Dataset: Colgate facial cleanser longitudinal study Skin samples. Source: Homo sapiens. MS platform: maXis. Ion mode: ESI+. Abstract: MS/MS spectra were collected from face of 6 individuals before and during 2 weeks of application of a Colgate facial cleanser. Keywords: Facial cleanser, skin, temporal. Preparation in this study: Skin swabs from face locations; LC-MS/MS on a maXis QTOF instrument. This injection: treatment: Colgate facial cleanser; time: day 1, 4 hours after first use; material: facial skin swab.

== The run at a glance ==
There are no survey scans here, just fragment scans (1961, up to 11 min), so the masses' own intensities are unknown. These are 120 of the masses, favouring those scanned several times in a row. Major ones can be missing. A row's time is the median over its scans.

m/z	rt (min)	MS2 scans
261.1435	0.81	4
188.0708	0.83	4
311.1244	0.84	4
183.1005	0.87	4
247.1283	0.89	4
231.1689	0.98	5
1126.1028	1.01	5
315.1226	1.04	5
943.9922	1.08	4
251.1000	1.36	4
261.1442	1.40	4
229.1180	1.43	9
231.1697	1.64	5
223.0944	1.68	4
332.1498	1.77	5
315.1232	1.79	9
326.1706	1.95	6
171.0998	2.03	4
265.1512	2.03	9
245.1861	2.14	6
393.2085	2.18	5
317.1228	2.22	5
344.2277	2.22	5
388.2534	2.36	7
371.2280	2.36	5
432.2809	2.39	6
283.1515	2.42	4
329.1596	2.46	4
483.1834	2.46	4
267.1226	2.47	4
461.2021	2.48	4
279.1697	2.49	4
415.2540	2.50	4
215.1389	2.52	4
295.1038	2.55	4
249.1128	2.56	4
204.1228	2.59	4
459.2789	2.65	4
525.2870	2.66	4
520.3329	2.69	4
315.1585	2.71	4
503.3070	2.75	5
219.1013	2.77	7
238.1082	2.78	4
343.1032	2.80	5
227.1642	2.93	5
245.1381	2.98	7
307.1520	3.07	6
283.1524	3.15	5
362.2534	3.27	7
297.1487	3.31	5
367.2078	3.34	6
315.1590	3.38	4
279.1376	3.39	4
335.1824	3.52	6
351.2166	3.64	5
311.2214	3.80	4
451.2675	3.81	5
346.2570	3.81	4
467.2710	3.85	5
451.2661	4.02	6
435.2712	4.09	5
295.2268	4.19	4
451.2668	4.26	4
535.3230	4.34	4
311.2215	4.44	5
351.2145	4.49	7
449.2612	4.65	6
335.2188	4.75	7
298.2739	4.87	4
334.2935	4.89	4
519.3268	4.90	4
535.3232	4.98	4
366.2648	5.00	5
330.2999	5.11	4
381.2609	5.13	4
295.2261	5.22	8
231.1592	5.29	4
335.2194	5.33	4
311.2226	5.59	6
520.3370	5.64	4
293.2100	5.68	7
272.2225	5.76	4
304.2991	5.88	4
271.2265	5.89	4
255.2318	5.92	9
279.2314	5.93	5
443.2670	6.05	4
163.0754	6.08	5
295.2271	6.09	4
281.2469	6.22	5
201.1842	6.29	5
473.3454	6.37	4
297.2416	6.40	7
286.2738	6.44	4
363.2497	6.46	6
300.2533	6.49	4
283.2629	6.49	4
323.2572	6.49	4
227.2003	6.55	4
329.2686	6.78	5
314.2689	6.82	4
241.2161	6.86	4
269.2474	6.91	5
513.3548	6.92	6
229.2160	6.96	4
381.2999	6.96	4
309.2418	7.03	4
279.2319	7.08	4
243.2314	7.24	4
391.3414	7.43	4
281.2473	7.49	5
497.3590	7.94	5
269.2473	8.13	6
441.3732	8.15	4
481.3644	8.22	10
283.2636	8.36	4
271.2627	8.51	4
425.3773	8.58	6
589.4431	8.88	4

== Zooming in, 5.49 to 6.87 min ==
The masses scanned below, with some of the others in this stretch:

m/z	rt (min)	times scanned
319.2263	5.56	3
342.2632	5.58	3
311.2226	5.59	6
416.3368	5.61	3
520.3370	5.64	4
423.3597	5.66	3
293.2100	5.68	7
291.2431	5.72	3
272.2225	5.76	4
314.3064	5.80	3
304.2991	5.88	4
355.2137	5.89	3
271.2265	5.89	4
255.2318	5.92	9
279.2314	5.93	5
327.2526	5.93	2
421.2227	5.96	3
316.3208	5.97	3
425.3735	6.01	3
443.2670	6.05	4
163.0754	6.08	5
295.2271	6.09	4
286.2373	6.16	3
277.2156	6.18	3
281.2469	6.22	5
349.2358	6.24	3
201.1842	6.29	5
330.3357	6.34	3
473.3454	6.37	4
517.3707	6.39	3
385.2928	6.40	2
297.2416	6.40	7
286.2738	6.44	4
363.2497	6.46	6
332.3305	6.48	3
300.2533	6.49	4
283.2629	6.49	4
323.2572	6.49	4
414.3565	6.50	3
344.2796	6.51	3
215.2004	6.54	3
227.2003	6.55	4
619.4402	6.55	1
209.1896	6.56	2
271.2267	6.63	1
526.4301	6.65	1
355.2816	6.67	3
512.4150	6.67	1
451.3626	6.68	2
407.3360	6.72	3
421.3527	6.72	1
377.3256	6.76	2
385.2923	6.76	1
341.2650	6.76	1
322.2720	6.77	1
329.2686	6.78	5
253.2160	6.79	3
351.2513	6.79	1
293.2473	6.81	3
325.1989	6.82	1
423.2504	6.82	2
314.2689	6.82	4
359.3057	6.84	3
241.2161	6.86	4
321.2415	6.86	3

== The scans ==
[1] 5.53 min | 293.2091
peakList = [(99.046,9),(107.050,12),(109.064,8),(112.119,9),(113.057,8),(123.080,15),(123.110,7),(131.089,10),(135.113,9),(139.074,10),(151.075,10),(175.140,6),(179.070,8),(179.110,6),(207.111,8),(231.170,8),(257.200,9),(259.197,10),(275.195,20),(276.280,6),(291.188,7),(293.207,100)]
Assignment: Unknown.

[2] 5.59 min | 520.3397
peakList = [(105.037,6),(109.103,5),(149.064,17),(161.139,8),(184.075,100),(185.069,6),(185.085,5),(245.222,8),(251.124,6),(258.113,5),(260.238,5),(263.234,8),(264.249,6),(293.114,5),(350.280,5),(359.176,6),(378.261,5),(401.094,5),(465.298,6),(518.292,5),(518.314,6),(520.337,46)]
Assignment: Probably LPC 18:2, C26H50NO7P, as [M+H]+. (p = 0.75).
Peak formulas, by exact mass: 258.113 C15H16NO3+ | 260.238 C18H30N+ | 263.234 C18H31O+ | 293.114 C12H22O6P+ | 350.280 C18H41NO3P+ (C8H10O4 lost) | 465.298 C23H46O7P+ (C3H5N lost) | 520.337 precursor

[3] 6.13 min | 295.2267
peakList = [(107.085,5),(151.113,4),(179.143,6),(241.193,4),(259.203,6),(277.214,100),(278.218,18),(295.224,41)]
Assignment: Likely formula C18H30O3 ([M+H]+, ion C18H31O3+). (p = 0.85).
Peak formulas, by exact mass: 107.085 C8H11+ (C10H20O3 lost) | 179.143 C12H19O+ (C6H12O2 lost) | 241.193 C18H25+ (3 H2O lost) | 277.214 C18H29O2+ (H2O lost) | 295.224 precursor

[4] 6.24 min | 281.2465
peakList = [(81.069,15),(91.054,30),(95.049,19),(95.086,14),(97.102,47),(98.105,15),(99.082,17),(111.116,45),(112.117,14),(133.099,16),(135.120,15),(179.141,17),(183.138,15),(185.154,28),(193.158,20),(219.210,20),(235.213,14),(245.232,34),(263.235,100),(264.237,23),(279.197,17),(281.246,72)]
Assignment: Composition C18H33O2+; not identified further. (p = 1.00).
Peak formulas, by exact mass: 81.069 C6H9+ | 91.054 C7H7+ | 95.049 C6H7O+ (C12H26O lost) | 95.086 C7H11+ (C11H22O2 lost) | 97.102 C7H13+ (C11H20O2 lost) | 111.116 C8H15+ (C10H18O2 lost) | 183.138 C11H19O2+ (C7H14 lost) | 185.154 C11H21O2+ (C7H12 lost) | 193.158 C13H21O+ (C5H12O lost) | 219.210 C16H27+ (C2H6O2 lost) | 263.235 C18H31O+ (H2O lost) | 281.246 precursor

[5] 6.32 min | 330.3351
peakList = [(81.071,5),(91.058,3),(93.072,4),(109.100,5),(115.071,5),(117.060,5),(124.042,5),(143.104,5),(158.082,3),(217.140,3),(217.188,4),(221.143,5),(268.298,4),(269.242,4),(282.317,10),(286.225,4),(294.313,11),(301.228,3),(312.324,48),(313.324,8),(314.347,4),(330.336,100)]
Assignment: Composition C20H44NO2+; not identified further. (p = 0.93).
Peak formulas, by exact mass: 81.071 C6H9+ | 109.100 C8H13+ | 268.298 C18H38N+ (C2H6O2 lost) | 282.317 C19H40N+ (CH4O2 lost) | 294.313 C20H40N+ (2 H2O lost) | 312.324 C20H42NO+ (H2O lost) | 330.336 precursor

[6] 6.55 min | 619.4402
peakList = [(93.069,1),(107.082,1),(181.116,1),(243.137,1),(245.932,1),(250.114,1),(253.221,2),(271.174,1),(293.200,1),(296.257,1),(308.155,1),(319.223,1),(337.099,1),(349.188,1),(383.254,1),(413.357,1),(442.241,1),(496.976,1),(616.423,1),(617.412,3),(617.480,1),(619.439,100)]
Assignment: Ion formula probably C31H64NaO10+. Another ion of the same compound would help confirm this.

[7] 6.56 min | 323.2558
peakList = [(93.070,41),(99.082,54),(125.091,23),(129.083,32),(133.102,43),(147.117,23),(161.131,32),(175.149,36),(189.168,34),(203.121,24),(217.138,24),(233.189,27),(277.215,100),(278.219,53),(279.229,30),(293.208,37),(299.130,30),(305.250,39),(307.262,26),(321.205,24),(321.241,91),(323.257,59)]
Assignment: Ion formula probably C20H35O3+.

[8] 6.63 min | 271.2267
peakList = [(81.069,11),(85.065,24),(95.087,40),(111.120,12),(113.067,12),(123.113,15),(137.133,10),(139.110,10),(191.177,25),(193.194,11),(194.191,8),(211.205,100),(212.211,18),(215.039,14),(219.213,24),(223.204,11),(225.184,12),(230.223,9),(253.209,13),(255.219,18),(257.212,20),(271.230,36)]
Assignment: Ion formula probably C16H31O3+. (p = 0.89).
Peak formulas, by exact mass: 81.069 C6H9+ (C10H22O3 lost) | 85.065 C5H9O+ (C11H22O2 lost) | 137.133 C10H17+ (C6H14O3 lost) | 193.194 C14H25+ (C2H6O3 lost) | 211.205 C14H27O+ (C2H4O2 lost) | 223.204 C15H27O+ (CH4O2 lost) | 225.184 C14H25O2+ (C2H6O lost) | 257.212 C15H29O3+ (CH2 lost)
Ranked candidates for C16H30O3 [M+H]+: [(1S)-1-[(2S,5S)-5-butyloxolan-2-yl]hexyl] acetate, CCCCCC(OC(C)=O)C1CCC(CCCC)O1: 0.05 | 2-methoxypentadec-6-enoic acid, CCCCCCCCC=CCCCC(OC)C(=O)O: 0.04 | [(2R,6R)-2,6,10-trimethyl-4-oxoundecyl] acetate, CC(=O)OCC(C)CC(=O)CC(C)CCCC(C)C: 0.03 | not listed: 0.88

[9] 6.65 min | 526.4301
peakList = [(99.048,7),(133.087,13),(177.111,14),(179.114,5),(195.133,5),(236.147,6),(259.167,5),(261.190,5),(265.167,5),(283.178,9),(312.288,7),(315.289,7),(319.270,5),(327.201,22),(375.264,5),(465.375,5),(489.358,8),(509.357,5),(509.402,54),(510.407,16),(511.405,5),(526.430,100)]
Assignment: Ion formula probably C27H60NO8+. Another ion of the same compound would help confirm this. (p = 0.78).
Peak formulas, by exact mass: 259.167 C17H23O2+ | 327.201 C14H31O8+ (C13H29N lost) | 465.375 C25H53O7+ (C2H7NO lost) | 509.402 C27H57O8+ (NH3 lost) | 526.430 precursor

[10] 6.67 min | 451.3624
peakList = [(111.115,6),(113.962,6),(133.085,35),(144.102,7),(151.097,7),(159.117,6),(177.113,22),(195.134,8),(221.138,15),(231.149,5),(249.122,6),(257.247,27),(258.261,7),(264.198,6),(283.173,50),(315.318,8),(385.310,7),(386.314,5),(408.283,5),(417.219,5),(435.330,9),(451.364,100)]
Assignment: Likely formula C24H50O7 ([M+H]+, ion C24H51O7+). (p = 0.83).
Peak formulas, by exact mass: 151.097 C6H15O4+ | 159.117 C12H15+ | 257.247 C16H33O2+ (C8H18O5 lost) | 283.173 C12H27O7+ (C12H24 lost) | 435.330 C23H47O7+ (CH4 lost) | 451.364 precursor
Ranked candidates for C24H50O7 [M+H]+: Hexaethylene glycol monododecyl ether, CCCCCCCCCCCCOCCOCCOCCOCCOCCOCCO: 0.38 | CCCCCCCC(CCCC)OCCOCCOCCOCCOCCOCCO: 0.05 | CCCCCCCOCCOCCOCCOCCOCCOCCOCCCCC: 0.05 | CCCCCCCCOCCOCCOCCOCCOCCOCCCCCCO: 0.04 | CCCCCCCCOCCOCCOCCOCCOCCOCCOCCCC: 0.04 | not listed: 0.44

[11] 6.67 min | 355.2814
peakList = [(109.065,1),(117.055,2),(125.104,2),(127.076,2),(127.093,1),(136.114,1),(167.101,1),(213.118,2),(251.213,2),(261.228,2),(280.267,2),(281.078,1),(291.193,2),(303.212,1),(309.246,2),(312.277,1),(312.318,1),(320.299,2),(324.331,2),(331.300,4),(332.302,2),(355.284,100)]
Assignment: Ion formula probably C21H39O4+. A better scan would help confirm this.

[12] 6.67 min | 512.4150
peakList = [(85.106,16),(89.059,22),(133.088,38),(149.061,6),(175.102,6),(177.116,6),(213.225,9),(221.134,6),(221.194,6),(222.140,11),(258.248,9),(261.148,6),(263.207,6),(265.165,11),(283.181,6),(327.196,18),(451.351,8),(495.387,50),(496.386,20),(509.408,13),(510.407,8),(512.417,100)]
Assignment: Ion formula probably C26H58NO8+. (p = 0.58).
Peak formulas, by exact mass: 89.059 C4H9O2+ | 265.165 C12H25O6+ | 495.387 C26H55O8+ (NH3 lost) | 496.386 C25H54NO8+ (CH4 lost) | 512.417 precursor

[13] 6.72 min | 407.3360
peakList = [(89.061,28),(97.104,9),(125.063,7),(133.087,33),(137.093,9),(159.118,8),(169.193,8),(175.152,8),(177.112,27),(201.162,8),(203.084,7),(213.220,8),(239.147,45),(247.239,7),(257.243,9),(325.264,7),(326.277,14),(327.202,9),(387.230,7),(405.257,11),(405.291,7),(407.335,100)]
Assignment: Likely Laureth-5, CCCCCCCCCCCCOCCOCCOCCOCCOCCO or a close isomer (C22H46O6, [M+H]+).

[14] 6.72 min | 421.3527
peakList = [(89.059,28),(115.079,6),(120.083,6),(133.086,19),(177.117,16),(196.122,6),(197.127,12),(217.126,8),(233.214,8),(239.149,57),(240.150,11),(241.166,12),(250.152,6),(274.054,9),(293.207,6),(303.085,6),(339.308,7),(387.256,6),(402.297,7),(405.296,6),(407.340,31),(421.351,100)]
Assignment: Composition C23H49O6+; not identified further. A better scan would help confirm this.

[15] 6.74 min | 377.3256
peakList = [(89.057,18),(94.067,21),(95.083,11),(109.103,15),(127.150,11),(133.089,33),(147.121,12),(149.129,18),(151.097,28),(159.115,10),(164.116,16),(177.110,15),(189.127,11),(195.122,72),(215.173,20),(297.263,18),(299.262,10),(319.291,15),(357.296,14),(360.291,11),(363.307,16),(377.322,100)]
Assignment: Unknown.

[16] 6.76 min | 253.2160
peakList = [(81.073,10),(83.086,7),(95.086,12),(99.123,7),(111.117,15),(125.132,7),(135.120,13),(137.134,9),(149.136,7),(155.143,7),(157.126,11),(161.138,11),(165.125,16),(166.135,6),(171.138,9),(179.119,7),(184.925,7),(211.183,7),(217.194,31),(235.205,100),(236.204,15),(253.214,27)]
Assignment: Likely formula C16H28O2 ([M+H]+, ion C16H29O2+). (p = 0.73).
Peak formulas, by exact mass: 83.086 C6H11+ (C10H18O2 lost) | 95.086 C7H11+ (C9H18O2 lost) | 111.117 C8H15+ (C8H14O2 lost) | 125.132 C9H17+ (C7H12O2 lost) | 155.143 C10H19O+ (C6H10O lost) | 171.138 C10H19O2+ (C6H10 lost) | 217.194 C16H25+ (2 H2O lost) | 235.205 C16H27O+ (H2O lost) | 253.214 precursor
Ranked candidates for C16H28O2 [M+H]+: CC12CCC3C(C)(C)C(O)CCC3(C)C1CCO2: 0.06 | 3,4-Dihydroxydihydgaroaroiuran, CC1(C)CC23CC1CCC2(C)CCC(O)C3(C)O: 0.05 | not listed: 0.89

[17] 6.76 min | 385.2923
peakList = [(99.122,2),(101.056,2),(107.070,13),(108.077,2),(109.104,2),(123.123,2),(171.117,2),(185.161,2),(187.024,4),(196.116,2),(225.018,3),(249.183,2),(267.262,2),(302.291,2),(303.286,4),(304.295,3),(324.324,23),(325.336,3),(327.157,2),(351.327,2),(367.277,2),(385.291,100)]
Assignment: Composition C20H42NaO5+; not identified further. Another ion of the same compound would help confirm this.

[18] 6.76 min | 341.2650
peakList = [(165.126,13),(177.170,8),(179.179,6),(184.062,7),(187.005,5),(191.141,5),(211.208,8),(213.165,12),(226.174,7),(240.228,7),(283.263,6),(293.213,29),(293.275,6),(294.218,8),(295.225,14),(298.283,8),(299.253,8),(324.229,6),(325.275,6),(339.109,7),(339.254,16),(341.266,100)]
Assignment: Ion formula probably C20H37O4+. A better scan would help confirm this.

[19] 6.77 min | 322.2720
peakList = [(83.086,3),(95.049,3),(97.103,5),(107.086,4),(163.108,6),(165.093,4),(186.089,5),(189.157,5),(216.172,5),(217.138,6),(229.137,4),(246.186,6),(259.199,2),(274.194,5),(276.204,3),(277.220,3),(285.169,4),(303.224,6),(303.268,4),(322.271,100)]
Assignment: Ion formula probably C20H36NO2+. A better scan would help confirm this.

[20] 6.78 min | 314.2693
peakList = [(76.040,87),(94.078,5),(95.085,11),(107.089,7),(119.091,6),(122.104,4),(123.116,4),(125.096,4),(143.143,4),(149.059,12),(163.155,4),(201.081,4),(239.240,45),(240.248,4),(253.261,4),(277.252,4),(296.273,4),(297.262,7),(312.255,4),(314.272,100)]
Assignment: Small ions: 95.085 C7H11+, 76.040 C2H6NO2+.

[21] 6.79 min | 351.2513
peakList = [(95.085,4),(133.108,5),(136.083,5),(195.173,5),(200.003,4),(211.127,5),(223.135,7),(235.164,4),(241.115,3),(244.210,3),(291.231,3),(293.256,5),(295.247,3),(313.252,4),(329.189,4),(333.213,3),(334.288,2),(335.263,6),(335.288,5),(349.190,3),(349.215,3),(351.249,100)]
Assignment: Composition C19H36NaO4+; not identified further. Another ion of the same compound would help confirm this.

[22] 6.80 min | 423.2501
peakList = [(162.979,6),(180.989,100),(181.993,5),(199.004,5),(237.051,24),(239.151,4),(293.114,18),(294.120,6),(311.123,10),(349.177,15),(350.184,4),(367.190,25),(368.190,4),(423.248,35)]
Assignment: [M+H]+ of C20H39O7P, probably dibutyl 2-dibutoxyphosphorylbutanedioate, CCCCOC(=O)CC(C(=O)OCCCC)P(=O)(OCCCC)OCCCC. (p = 0.76).
Peak formulas, by exact mass: 162.979 C4H4O5P+ | 180.989 C4H6O6P+ | 237.051 C8H14O6P+ (C12H26O lost) | 293.114 C12H22O6P+ (C8H18O lost) | 311.123 C12H24O7P+ (C8H16 lost) | 349.177 C16H30O6P+ (C4H10O lost) | 367.190 C16H32O7P+ (C4H8 lost) | 423.248 precursor
Ranked candidates for C20H39O7P [M+H]+: dibutyl 2-dibutoxyphosphorylbutanedioate, CCCCOC(=O)CC(C(=O)OCCCC)P(=O)(OCCCC)OCCCC: 0.76 | not listed: 0.24

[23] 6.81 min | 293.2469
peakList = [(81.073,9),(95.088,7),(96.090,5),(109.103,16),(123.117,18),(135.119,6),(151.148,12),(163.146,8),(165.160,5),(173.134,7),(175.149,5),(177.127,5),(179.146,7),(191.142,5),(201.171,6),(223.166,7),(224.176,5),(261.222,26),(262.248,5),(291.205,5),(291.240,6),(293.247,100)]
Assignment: Tentatively the lipid FA 18:3 methyl ester (C19H32O2, [M+H]+).

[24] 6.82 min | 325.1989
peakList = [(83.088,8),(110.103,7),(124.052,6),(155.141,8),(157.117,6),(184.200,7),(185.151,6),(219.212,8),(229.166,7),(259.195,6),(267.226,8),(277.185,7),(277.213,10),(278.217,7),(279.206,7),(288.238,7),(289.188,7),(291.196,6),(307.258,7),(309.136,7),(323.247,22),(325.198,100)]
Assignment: Composition C16H30NaO5+; not identified further. Another ion of the same compound would help confirm this.

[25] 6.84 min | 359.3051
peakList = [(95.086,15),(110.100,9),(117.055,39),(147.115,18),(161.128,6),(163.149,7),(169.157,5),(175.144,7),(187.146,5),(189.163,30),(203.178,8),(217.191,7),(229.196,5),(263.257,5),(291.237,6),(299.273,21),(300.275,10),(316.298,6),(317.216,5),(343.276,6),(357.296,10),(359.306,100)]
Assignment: Ion formula probably C23H39N2O+. A better scan would help confirm this.

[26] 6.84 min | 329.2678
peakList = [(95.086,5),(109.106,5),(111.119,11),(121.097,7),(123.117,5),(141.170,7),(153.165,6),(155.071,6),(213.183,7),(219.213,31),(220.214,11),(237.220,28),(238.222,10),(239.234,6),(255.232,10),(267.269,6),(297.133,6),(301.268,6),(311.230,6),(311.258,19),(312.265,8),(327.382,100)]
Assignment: Ion formula probably C19H37O4+. Much of the strong signal is not assigned to this ion.

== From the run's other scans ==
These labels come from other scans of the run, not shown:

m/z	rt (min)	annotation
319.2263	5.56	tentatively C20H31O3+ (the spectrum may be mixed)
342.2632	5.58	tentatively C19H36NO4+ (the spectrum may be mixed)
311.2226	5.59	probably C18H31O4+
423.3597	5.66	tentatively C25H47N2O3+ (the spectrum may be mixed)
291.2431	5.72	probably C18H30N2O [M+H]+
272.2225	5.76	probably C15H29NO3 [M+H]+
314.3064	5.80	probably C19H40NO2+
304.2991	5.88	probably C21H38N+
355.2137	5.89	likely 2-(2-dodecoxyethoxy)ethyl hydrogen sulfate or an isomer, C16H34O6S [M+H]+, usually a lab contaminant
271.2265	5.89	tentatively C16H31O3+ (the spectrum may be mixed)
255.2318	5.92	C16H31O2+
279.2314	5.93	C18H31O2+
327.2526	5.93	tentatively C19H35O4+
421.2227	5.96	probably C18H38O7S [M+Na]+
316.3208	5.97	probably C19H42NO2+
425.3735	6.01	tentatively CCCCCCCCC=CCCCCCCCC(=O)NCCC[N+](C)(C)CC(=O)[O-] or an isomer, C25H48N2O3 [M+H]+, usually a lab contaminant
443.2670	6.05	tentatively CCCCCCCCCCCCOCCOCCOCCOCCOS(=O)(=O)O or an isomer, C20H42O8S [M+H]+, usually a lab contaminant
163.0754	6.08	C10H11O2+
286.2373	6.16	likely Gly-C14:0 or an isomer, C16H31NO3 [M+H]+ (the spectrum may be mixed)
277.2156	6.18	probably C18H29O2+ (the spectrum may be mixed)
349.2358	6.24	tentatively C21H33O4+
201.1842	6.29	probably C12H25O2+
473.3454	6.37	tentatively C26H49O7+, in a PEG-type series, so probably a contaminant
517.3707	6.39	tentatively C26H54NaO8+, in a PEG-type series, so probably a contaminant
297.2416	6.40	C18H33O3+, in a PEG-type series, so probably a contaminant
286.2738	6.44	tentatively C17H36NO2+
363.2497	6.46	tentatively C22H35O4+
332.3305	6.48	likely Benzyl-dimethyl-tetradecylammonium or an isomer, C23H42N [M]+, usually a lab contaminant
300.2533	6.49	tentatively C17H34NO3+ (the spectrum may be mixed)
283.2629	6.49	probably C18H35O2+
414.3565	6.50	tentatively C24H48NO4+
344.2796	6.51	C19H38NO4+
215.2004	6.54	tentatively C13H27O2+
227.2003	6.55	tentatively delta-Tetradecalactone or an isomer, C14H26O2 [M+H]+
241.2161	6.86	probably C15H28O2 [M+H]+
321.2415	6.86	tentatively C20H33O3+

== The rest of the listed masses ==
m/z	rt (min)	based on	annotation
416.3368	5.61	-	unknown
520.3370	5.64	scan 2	likely LPC 18:2, C26H50NO7P [M+H]+
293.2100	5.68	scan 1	unknown
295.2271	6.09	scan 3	probably C18H30O3 [M+H]+
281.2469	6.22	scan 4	C18H33O2+
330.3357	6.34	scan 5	C20H44NO2+
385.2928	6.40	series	likely an ethoxylated polymer, one of a series with steps of C2H4O
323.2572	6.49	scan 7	tentatively C20H35O3+
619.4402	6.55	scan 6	tentatively C31H64NaO10+
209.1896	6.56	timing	probably [M+H-H2O]+ of the molecule that gives 227.2003 (tentatively delta-Tetradecalactone or an isomer)
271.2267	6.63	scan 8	tentatively C16H31O3+
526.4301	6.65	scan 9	tentatively C27H60NO8+
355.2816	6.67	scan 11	tentatively C21H39O4+
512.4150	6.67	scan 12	tentatively C26H58NO8+
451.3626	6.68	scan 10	probably C24H50O7 [M+H]+
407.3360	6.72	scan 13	likely Laureth-5 or an isomer, C22H46O6 [M+H]+, usually a lab contaminant
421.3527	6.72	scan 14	probably C23H49O6+
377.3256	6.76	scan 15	unknown
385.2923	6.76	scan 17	probably C20H42NaO5+, in a PEG-type series, so probably a contaminant
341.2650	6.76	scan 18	tentatively C20H37O4+, in a PEG-type series, so probably a contaminant
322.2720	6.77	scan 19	tentatively C20H36NO2+
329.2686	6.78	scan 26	tentatively C19H37O4+ (the spectrum may be mixed)
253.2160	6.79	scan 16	probably C16H28O2 [M+H]+
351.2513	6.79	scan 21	probably C19H36NaO4+
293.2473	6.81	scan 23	tentatively FA 18:3 methyl ester, C19H32O2 [M+H]+
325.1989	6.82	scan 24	probably C16H30NaO5+
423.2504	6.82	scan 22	likely dibutyl 2-dibutoxyphosphorylbutanedioate, C20H39O7P [M+H]+, usually a lab contaminant
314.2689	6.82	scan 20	unknown
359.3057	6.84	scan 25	tentatively C23H39N2O+

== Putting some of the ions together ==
- At 6.55 min, 2 masses probably come from one molecule, tentatively delta-Tetradecalactone or an isomer (C14H26O2): 227.2003 [M+H]+ and 209.1896 [M+H-H2O]+.